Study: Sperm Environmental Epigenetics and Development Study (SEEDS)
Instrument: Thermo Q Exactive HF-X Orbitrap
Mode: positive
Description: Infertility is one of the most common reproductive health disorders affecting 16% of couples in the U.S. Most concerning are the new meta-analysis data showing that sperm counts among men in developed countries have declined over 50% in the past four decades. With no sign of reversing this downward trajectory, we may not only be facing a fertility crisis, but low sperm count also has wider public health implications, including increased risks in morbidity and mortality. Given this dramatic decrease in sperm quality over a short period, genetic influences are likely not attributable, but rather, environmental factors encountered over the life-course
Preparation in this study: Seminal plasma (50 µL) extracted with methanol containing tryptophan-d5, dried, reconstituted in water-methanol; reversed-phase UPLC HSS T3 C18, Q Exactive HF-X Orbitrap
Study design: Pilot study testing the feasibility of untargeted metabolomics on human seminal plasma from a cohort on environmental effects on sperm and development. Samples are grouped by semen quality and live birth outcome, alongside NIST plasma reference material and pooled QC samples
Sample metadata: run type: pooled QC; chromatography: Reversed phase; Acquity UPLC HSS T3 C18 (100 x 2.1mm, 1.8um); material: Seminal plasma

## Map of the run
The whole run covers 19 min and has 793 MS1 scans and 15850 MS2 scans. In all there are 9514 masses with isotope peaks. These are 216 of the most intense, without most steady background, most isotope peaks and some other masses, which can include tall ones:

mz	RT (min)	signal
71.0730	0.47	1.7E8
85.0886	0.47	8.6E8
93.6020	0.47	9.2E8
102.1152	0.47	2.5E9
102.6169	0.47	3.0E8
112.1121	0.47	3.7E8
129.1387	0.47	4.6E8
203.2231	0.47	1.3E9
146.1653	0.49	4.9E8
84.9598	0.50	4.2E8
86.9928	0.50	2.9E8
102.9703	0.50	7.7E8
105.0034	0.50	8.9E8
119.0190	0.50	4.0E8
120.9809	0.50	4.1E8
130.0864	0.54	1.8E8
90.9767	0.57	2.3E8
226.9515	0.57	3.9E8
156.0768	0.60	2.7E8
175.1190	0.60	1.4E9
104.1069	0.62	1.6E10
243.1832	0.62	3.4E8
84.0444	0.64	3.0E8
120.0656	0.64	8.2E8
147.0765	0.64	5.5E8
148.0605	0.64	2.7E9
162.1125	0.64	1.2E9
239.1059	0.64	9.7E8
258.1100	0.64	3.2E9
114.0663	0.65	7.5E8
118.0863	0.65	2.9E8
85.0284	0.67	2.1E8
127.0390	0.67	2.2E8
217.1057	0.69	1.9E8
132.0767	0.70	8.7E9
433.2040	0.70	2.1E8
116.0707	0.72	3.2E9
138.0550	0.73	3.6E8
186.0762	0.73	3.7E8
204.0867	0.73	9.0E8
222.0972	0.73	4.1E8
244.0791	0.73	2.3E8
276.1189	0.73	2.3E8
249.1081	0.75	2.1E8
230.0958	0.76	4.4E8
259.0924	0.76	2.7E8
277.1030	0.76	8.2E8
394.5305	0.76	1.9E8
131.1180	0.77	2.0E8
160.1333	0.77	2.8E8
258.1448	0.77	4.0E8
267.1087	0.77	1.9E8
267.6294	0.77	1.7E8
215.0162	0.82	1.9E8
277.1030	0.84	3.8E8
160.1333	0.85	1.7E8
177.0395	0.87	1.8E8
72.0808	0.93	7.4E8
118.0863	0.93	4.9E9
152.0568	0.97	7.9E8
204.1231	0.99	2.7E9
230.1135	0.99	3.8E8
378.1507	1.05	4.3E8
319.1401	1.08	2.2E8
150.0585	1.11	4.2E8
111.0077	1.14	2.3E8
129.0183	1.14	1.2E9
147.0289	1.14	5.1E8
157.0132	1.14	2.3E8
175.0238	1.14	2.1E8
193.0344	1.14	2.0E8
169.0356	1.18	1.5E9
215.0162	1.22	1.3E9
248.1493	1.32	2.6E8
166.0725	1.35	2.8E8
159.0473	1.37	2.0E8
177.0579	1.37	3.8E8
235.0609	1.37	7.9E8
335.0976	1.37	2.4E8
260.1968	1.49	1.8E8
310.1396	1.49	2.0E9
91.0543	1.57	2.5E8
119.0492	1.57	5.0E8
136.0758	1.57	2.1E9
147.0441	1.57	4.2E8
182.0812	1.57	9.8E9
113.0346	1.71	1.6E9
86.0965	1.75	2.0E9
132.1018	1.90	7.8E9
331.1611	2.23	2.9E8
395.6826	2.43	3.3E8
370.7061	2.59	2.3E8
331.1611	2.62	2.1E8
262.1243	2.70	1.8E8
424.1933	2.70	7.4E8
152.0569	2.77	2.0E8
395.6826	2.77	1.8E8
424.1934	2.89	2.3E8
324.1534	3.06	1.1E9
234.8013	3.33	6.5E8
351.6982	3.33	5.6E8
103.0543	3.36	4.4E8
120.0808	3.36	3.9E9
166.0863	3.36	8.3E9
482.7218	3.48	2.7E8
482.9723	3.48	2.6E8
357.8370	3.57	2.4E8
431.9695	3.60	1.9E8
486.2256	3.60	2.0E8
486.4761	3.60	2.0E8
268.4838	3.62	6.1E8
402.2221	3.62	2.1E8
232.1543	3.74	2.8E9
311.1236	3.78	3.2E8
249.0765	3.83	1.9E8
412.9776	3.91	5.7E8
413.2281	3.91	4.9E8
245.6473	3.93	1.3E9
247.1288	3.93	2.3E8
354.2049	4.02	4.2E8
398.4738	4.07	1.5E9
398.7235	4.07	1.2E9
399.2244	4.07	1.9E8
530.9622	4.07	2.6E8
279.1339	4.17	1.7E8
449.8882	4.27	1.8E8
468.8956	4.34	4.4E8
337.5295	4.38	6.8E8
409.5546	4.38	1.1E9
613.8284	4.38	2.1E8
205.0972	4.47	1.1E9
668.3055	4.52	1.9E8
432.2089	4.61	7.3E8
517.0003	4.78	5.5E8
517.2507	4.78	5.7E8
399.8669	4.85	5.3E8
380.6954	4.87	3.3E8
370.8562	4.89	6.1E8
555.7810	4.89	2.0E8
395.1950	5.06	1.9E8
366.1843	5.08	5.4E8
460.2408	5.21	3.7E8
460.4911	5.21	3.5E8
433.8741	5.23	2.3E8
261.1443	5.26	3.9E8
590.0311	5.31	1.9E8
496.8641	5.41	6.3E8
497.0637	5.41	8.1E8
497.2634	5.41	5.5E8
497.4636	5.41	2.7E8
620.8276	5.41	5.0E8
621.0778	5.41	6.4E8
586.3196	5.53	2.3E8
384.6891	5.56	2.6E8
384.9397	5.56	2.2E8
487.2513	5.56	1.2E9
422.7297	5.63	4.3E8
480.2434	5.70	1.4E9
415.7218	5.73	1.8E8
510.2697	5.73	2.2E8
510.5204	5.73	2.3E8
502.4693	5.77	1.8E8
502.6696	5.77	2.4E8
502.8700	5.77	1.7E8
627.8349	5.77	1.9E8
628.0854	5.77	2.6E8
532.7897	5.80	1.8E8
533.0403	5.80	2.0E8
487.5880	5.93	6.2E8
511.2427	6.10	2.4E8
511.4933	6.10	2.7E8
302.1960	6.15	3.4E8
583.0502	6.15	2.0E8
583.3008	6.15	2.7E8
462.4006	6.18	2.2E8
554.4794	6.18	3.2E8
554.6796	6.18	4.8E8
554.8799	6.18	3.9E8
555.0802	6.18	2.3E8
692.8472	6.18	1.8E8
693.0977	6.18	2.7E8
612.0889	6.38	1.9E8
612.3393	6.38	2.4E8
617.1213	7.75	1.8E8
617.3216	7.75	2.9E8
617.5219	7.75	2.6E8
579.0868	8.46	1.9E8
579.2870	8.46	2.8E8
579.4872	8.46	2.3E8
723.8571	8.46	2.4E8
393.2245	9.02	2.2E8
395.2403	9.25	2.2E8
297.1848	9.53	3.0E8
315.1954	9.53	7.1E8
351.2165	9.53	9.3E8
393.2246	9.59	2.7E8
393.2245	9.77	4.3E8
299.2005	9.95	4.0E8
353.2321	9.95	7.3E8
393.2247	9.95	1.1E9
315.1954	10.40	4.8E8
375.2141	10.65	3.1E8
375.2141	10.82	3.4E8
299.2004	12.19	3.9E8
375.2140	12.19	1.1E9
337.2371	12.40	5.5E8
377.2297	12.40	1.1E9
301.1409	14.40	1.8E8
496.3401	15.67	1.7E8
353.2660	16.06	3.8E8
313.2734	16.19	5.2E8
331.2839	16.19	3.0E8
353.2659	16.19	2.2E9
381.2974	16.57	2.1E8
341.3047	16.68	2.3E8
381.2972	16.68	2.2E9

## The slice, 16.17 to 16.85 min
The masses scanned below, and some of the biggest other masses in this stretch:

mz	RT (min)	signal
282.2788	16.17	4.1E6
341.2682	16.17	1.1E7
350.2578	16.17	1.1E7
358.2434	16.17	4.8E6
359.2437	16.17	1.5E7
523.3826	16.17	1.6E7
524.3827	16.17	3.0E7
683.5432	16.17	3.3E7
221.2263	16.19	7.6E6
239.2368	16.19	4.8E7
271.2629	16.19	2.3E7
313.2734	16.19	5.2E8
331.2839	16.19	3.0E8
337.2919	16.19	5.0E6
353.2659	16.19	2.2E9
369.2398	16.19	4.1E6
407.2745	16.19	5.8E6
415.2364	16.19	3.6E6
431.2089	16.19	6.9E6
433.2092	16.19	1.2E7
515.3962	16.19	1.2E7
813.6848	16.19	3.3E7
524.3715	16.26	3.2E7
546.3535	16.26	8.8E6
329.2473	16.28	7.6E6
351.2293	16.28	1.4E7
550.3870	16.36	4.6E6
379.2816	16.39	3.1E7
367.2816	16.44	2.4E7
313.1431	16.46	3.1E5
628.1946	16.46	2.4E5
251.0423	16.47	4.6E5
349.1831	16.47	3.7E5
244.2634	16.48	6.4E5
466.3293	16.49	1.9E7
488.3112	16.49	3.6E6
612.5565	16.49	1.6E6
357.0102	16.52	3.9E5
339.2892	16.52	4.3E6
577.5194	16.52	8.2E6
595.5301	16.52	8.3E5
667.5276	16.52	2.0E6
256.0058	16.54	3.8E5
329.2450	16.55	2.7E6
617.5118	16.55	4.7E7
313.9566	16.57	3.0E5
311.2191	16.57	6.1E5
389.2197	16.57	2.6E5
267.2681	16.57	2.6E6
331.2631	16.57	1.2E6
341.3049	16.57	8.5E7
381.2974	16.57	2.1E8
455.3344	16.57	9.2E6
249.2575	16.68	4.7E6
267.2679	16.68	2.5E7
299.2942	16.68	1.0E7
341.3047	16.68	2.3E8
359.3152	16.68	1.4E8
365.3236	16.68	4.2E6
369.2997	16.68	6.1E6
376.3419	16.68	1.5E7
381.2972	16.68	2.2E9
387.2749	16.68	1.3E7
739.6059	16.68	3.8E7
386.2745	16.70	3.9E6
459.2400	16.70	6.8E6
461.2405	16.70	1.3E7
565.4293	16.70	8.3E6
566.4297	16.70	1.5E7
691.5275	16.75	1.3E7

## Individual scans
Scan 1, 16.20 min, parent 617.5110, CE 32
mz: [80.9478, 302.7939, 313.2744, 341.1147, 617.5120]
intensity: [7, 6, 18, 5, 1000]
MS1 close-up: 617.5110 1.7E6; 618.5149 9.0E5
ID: Composition C37H70NaO5+; not identified further. A better scan would help confirm this.

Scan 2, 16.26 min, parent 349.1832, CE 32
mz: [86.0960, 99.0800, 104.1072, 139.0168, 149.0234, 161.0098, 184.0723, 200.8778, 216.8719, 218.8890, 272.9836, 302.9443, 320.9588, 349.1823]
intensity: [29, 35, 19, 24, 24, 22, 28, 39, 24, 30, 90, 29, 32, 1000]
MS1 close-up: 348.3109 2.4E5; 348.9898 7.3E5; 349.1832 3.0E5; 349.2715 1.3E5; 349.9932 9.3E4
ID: Small ions: 104.1072 C5H14NO+, 86.0960 C5H12N+. Formula: undetermined. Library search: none. The spectrum may be mixed.

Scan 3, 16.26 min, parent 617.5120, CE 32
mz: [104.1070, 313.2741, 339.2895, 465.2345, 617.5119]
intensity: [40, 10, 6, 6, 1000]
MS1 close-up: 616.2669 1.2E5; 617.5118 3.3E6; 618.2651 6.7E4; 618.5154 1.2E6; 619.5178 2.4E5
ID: Composition C37H70NaO5+; not identified further. A better scan would help confirm this.

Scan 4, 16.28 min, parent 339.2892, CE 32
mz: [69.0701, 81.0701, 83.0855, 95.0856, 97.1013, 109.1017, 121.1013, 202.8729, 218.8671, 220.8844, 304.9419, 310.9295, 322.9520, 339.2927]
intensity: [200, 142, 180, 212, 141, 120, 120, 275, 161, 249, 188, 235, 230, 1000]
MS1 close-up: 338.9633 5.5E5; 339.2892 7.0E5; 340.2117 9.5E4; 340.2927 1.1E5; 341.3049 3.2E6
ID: Appears at about the same time as scan 3, which has this ion among its fragments, so it may be a piece broken off in the ion source. Going by this scan only: Small ions: 121.1013 C9H13+, 109.1017 C8H13+, 97.1013 C7H13+, 95.0856 C7H11+, 83.0855 C6H11+, 81.0701 C6H9+, 69.0701 C5H9+. Formula: undetermined. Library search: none. The spectrum may be mixed.

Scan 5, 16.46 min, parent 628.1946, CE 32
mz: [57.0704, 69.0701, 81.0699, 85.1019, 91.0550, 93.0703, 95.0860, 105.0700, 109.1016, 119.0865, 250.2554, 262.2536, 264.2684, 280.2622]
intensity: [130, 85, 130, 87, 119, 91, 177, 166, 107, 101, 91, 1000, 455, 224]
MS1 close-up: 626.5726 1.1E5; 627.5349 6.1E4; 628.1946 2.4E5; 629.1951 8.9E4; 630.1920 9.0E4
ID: Small ions: 109.1016 C8H13+, 105.0700 C8H9+, 95.0860 C7H11+, 93.0703 C7H9+, 81.0699 C6H9+, 69.0701 C5H9+, 57.0704 C4H9+. Formula: undetermined. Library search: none.

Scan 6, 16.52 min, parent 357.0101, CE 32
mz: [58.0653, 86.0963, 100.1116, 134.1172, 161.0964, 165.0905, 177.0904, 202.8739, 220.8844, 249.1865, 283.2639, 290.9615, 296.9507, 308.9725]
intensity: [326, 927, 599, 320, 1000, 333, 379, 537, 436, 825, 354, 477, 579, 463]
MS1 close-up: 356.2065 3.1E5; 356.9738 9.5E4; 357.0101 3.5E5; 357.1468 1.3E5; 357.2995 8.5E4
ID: Reads as inorganic or metal-containing ion. (p = 0.80) The spectrum may be mixed.

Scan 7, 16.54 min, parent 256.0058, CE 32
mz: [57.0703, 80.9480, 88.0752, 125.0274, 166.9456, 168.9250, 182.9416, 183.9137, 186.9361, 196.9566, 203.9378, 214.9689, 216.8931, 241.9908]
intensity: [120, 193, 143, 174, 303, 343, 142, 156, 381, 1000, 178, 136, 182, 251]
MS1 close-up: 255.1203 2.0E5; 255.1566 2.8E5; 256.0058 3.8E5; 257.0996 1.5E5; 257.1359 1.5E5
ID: Reads as inorganic or metal-containing ion. (p = 0.80)

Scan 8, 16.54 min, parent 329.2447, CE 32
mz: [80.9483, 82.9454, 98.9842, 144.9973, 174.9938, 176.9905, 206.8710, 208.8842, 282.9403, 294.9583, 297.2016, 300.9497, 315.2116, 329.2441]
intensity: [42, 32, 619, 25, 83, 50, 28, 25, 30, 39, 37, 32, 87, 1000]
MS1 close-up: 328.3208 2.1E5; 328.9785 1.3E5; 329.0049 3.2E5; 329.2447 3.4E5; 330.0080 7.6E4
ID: Ion C20H34NaO2+, likely [M+Na]+ of C20H34O2; structure open. Another ion of the same compound would help confirm this. (p = 0.77) The spectrum may be mixed.

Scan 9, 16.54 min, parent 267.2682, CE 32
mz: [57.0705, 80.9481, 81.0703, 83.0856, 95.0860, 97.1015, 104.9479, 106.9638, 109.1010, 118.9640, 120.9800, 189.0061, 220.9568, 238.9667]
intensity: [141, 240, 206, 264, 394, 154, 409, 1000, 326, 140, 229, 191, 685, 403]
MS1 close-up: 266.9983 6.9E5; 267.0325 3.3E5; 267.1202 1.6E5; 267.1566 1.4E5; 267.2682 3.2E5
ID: Ion formula probably C18H35O+. Some main peaks are unassigned, so the spectrum may be mixed. The spectrum may be mixed.

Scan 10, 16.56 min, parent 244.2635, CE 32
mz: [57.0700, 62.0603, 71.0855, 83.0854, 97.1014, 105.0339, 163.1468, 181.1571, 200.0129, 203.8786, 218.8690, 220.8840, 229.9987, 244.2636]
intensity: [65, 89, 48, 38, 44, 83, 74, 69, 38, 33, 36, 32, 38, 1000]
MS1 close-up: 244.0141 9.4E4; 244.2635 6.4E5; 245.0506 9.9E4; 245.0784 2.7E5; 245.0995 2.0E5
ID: Ion C15H34NO+, likely [M+H]+ of C15H33NO; structure open.

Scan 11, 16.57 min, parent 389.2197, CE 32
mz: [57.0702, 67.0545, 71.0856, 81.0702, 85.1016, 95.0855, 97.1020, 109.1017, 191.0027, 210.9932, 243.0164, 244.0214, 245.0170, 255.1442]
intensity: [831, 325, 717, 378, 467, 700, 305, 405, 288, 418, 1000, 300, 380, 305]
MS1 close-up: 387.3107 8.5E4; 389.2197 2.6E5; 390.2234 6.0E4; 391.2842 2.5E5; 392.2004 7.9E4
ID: Small ions: 109.1017 C8H13+, 95.0855 C7H11+, 85.1016 C6H13+, 81.0702 C6H9+, 71.0856 C5H11+, 67.0545 C5H7+, 57.0702 C4H9+. Formula: undetermined. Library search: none.

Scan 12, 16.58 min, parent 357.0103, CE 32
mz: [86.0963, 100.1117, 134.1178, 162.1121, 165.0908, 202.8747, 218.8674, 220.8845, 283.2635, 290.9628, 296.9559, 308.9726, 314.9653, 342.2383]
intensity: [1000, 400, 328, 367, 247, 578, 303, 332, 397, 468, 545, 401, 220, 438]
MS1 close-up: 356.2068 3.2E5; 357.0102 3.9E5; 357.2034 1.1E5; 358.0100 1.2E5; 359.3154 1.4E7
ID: Reads as inorganic or metal-containing ion. (p = 0.80) The spectrum may be mixed.

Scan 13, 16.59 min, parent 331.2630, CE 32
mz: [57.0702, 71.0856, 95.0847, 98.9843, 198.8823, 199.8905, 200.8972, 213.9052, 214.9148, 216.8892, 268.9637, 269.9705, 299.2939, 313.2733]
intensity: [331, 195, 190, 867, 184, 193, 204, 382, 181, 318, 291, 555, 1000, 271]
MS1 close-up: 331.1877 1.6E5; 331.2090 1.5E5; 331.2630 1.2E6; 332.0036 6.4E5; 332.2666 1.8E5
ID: Composition C22H35O2+; not identified further. A better scan would help confirm this. Some main peaks are unassigned, so the spectrum may be mixed. The spectrum may be mixed.

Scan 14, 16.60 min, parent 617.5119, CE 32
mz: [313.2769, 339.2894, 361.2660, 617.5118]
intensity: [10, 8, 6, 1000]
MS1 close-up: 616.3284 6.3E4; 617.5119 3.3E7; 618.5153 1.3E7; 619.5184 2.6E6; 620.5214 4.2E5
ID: Composition C37H70NaO5+; not identified further. A better scan would help confirm this.

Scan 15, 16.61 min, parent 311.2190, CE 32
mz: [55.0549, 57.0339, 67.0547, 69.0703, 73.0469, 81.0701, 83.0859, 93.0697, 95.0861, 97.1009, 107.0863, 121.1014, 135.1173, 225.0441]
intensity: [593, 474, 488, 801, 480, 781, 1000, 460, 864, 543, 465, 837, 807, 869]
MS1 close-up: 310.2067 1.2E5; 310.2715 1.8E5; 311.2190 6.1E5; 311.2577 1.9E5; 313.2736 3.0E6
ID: Reads as siloxane background ion. A better scan would help confirm this. (p = 0.93)

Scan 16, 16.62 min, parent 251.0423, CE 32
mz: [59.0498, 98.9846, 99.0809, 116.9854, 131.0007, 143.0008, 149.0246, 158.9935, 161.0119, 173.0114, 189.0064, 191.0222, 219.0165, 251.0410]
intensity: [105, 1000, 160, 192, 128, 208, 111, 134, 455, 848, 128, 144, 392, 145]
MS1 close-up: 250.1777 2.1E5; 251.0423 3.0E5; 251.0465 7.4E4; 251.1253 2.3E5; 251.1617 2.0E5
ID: Reads as metal adduct ion. (p = 0.53) The spectrum may be mixed.

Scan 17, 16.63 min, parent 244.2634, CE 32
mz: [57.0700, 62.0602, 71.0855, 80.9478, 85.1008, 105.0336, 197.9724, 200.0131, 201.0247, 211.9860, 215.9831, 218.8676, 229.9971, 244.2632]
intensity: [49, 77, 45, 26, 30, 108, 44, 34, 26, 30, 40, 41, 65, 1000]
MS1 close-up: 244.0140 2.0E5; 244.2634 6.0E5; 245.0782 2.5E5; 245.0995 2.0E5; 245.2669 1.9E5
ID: Ion C15H34NO+, likely [M+H]+ of C15H33NO; structure open.

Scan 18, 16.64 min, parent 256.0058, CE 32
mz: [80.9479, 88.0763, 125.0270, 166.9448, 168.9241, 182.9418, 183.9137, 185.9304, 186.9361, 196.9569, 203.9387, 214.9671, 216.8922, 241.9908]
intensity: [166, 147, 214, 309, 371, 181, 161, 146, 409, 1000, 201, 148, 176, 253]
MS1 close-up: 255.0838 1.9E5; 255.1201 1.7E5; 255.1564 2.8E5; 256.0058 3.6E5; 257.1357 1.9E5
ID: Reads as inorganic or metal-containing ion. (p = 0.80)

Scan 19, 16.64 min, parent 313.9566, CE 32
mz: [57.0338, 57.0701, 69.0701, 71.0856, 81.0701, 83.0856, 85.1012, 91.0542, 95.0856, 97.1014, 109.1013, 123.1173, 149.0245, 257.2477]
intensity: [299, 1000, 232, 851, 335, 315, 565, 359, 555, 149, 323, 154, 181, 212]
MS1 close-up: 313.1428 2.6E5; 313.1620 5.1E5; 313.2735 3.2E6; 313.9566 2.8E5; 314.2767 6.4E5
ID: Small ions: 109.1013 C8H13+, 97.1014 C7H13+, 95.0856 C7H11+, 91.0542 C7H7+, 85.1012 C6H13+, 83.0856 C6H11+, 81.0701 C6H9+, 71.0856 C5H11+, 69.0701 C5H9+, 57.0701 C4H9+, 57.0338 C3H5O+. Formula: undetermined. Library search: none. The spectrum may be mixed.

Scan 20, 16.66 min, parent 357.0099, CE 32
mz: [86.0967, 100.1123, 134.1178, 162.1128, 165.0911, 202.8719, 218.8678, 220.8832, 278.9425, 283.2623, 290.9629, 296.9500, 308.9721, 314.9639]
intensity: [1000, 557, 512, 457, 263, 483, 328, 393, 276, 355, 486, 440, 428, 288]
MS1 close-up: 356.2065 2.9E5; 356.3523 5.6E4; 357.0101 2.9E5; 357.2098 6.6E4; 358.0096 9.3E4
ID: Reads as inorganic or metal-containing ion. A better scan would help confirm this. (p = 0.78)

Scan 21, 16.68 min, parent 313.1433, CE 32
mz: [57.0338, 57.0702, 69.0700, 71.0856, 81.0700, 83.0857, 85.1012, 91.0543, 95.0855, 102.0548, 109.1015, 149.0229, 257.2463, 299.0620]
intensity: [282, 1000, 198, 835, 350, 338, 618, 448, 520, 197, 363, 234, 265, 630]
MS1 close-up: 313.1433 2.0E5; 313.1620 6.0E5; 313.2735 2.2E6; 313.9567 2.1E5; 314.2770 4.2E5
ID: Ion C19H21O4+, likely [M+H]+ of C19H20O4; structure open. (p = 0.74) The spectrum may be mixed.
Peak assignments:
57.0338 C3H5O+
57.0702 C4H9+
69.0700 C5H9+
71.0856 C5H11+
81.0700 C6H9+
83.0857 C6H11+
85.1012 C6H13+
91.0543 C7H7+
95.0855 C7H11+
109.1015 C8H13+
149.0229 C8H5O3+ (C11H16O lost)

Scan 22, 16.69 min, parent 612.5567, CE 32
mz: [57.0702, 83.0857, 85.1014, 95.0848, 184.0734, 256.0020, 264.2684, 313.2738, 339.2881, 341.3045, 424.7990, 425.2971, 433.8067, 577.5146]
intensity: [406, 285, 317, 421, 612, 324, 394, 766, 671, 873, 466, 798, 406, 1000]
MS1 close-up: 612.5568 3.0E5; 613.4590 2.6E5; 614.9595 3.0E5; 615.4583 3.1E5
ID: This mass peaks at the same time as that of scan 1, and the two masses fit one molecule, C37H70O5, as [M+Na]+ there and [M+NH4]+ here. Without that clue: Small ions: 85.1014 C6H13+, 83.0857 C6H11+, 57.0702 C4H9+. Formula: undetermined. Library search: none.

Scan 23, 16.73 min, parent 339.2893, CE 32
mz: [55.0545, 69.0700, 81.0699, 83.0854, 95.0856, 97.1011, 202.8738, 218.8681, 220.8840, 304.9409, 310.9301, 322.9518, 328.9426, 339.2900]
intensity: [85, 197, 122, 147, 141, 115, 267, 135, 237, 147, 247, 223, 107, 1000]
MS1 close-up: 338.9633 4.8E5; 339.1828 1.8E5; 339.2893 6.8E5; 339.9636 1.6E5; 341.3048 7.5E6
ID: This mass peaks at the same time as that of scan 3, which has this ion among its fragments, so it may be a piece broken off in the ion source. Going by this scan only: Ion formula probably C21H39O3+. Possibly formed in the source. The spectrum may be mixed.

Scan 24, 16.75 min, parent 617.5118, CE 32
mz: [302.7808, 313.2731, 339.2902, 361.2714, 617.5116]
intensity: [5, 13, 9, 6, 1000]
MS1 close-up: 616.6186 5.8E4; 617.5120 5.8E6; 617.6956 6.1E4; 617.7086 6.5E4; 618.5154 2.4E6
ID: Ion formula probably C37H70NaO5+.
Peak assignments:
313.2731 C19H37O3+
339.2902 C21H39O3+
361.2714 C21H38NaO3+
617.5116 C37H70NaO5+ precursor

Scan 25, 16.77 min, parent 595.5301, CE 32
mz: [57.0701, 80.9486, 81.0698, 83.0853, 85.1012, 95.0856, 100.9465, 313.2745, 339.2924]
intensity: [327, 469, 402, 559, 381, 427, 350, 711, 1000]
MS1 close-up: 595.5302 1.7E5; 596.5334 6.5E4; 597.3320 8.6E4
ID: This mass peaks at the same time as that of scan 1, and the two masses fit one molecule, C37H70O5, as [M+Na]+ there and [M+H]+ here. So this ion is probably C37H71O5+.
Peak assignments:
57.0701 C4H9+
81.0698 C6H9+
83.0853 C6H11+
85.1012 C6H13+
95.0856 C7H11+
313.2745 C19H37O3+

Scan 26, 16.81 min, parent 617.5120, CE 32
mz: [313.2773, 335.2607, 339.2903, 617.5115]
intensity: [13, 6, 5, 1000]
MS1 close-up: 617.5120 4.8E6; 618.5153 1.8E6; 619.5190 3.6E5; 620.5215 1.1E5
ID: Composition C37H70NaO5+; not identified further. A better scan would help confirm this.

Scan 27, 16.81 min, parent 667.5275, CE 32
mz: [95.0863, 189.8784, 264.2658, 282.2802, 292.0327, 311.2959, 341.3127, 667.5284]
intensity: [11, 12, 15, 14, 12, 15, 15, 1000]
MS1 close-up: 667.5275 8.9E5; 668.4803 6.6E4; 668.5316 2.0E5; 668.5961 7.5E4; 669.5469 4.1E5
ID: Ion formula probably C41H72NaO5+. Another ion of the same compound would help confirm this.

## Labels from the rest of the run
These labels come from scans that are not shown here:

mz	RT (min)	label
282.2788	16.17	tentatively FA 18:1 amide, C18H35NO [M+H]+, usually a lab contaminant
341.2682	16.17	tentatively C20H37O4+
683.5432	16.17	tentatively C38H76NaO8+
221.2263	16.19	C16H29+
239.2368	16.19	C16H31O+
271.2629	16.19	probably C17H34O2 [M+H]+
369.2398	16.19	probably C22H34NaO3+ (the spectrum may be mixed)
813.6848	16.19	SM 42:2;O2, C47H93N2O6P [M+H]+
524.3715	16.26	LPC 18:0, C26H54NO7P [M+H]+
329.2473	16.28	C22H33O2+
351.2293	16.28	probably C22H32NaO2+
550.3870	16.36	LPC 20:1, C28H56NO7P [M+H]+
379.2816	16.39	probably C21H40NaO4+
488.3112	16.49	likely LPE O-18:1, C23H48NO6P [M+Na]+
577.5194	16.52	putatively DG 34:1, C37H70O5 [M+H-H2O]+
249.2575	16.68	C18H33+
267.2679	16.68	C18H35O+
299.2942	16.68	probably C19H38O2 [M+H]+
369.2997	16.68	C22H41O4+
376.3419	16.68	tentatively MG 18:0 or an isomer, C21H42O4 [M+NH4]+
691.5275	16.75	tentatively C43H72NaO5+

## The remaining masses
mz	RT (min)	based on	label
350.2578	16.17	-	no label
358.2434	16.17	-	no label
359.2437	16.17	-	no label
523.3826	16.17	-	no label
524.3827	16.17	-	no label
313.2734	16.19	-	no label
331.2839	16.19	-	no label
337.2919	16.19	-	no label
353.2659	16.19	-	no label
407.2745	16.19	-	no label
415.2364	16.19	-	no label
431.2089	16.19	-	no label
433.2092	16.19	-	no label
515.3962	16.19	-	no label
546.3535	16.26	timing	probably [M+Na]+ of the molecule that gives 524.3715 (LPC 18:0)
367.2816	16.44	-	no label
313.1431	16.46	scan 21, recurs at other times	probably C19H20O4 [M+H]+ (the spectrum may be mixed) (perhaps background, or a peak's tail)
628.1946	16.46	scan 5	no label
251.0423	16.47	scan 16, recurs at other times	probably a metal adduct ion (perhaps background, or a peak's tail)
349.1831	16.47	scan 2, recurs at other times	no label (perhaps background, or a peak's tail)
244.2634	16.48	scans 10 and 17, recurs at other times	probably C15H33NO [M+H]+ (perhaps background, or a peak's tail)
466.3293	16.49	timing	probably [M+H]+ of the molecule that gives 488.3112 (likely LPE O-18:1)
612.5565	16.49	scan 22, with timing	probably [M+NH4]+ of the molecule that gives 577.5194 (putatively DG 34:1)
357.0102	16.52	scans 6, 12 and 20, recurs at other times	probably an inorganic or metal-containing ion (perhaps background, or a peak's tail)
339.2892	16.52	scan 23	tentatively C21H39O3+ (the spectrum may be mixed)
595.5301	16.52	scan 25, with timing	probably [M+H]+ of the molecule that gives 577.5194 (putatively DG 34:1)
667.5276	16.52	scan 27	tentatively C41H72NaO5+
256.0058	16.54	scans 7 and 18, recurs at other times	probably an inorganic or metal-containing ion (perhaps background, or a peak's tail)
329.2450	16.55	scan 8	probably C20H34O2 [M+Na]+ (the spectrum may be mixed)
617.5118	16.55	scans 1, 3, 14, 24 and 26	probably C37H70NaO5+
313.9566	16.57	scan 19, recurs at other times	no label (perhaps background, or a peak's tail)
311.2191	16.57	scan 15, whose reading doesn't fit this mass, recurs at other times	no label (perhaps background, or a peak's tail)
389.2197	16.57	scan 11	no label
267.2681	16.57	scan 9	tentatively C18H35O+ (the spectrum may be mixed)
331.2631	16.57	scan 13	probably C22H35O2+ (the spectrum may be mixed)
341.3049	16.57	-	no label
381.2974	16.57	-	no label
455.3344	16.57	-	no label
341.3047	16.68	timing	probably [M+H-H2O]+ of the molecule that gives 376.3419 (tentatively MG 18:0 or an isomer)
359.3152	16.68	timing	probably [M+H]+ of the molecule that gives 376.3419 (tentatively MG 18:0 or an isomer)
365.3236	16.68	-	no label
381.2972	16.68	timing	probably [M+Na]+ of the molecule that gives 376.3419 (tentatively MG 18:0 or an isomer)
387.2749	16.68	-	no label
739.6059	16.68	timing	probably [2M+Na]+ of the molecule that gives 376.3419 (tentatively MG 18:0 or an isomer)
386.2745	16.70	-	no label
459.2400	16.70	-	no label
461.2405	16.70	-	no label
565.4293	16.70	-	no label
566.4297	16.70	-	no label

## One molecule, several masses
- At 16.26 min, 2 masses probably come from one molecule, LPC 18:0 (C26H54NO7P): 524.3715 [M+H]+ and 546.3535 [M+Na]+.
- At 16.49 min, 2 masses probably come from one molecule, likely LPE O-18:1 (C23H48NO6P): 488.3112 [M+Na]+ and 466.3293 [M+H]+.
- At 16.52 min, 3 masses probably come from one molecule, putatively DG 34:1 (C37H70O5): 577.5194 [M+H-H2O]+, 595.5301 [M+H]+ and 612.5565 [M+NH4]+.
- At 16.68 min, 5 masses probably come from one molecule, tentatively MG 18:0 or an isomer (C21H42O4): 376.3419 [M+NH4]+, 359.3152 [M+H]+, 381.2972 [M+Na]+, 341.3047 [M+H-H2O]+ and 739.6059 [2M+Na]+.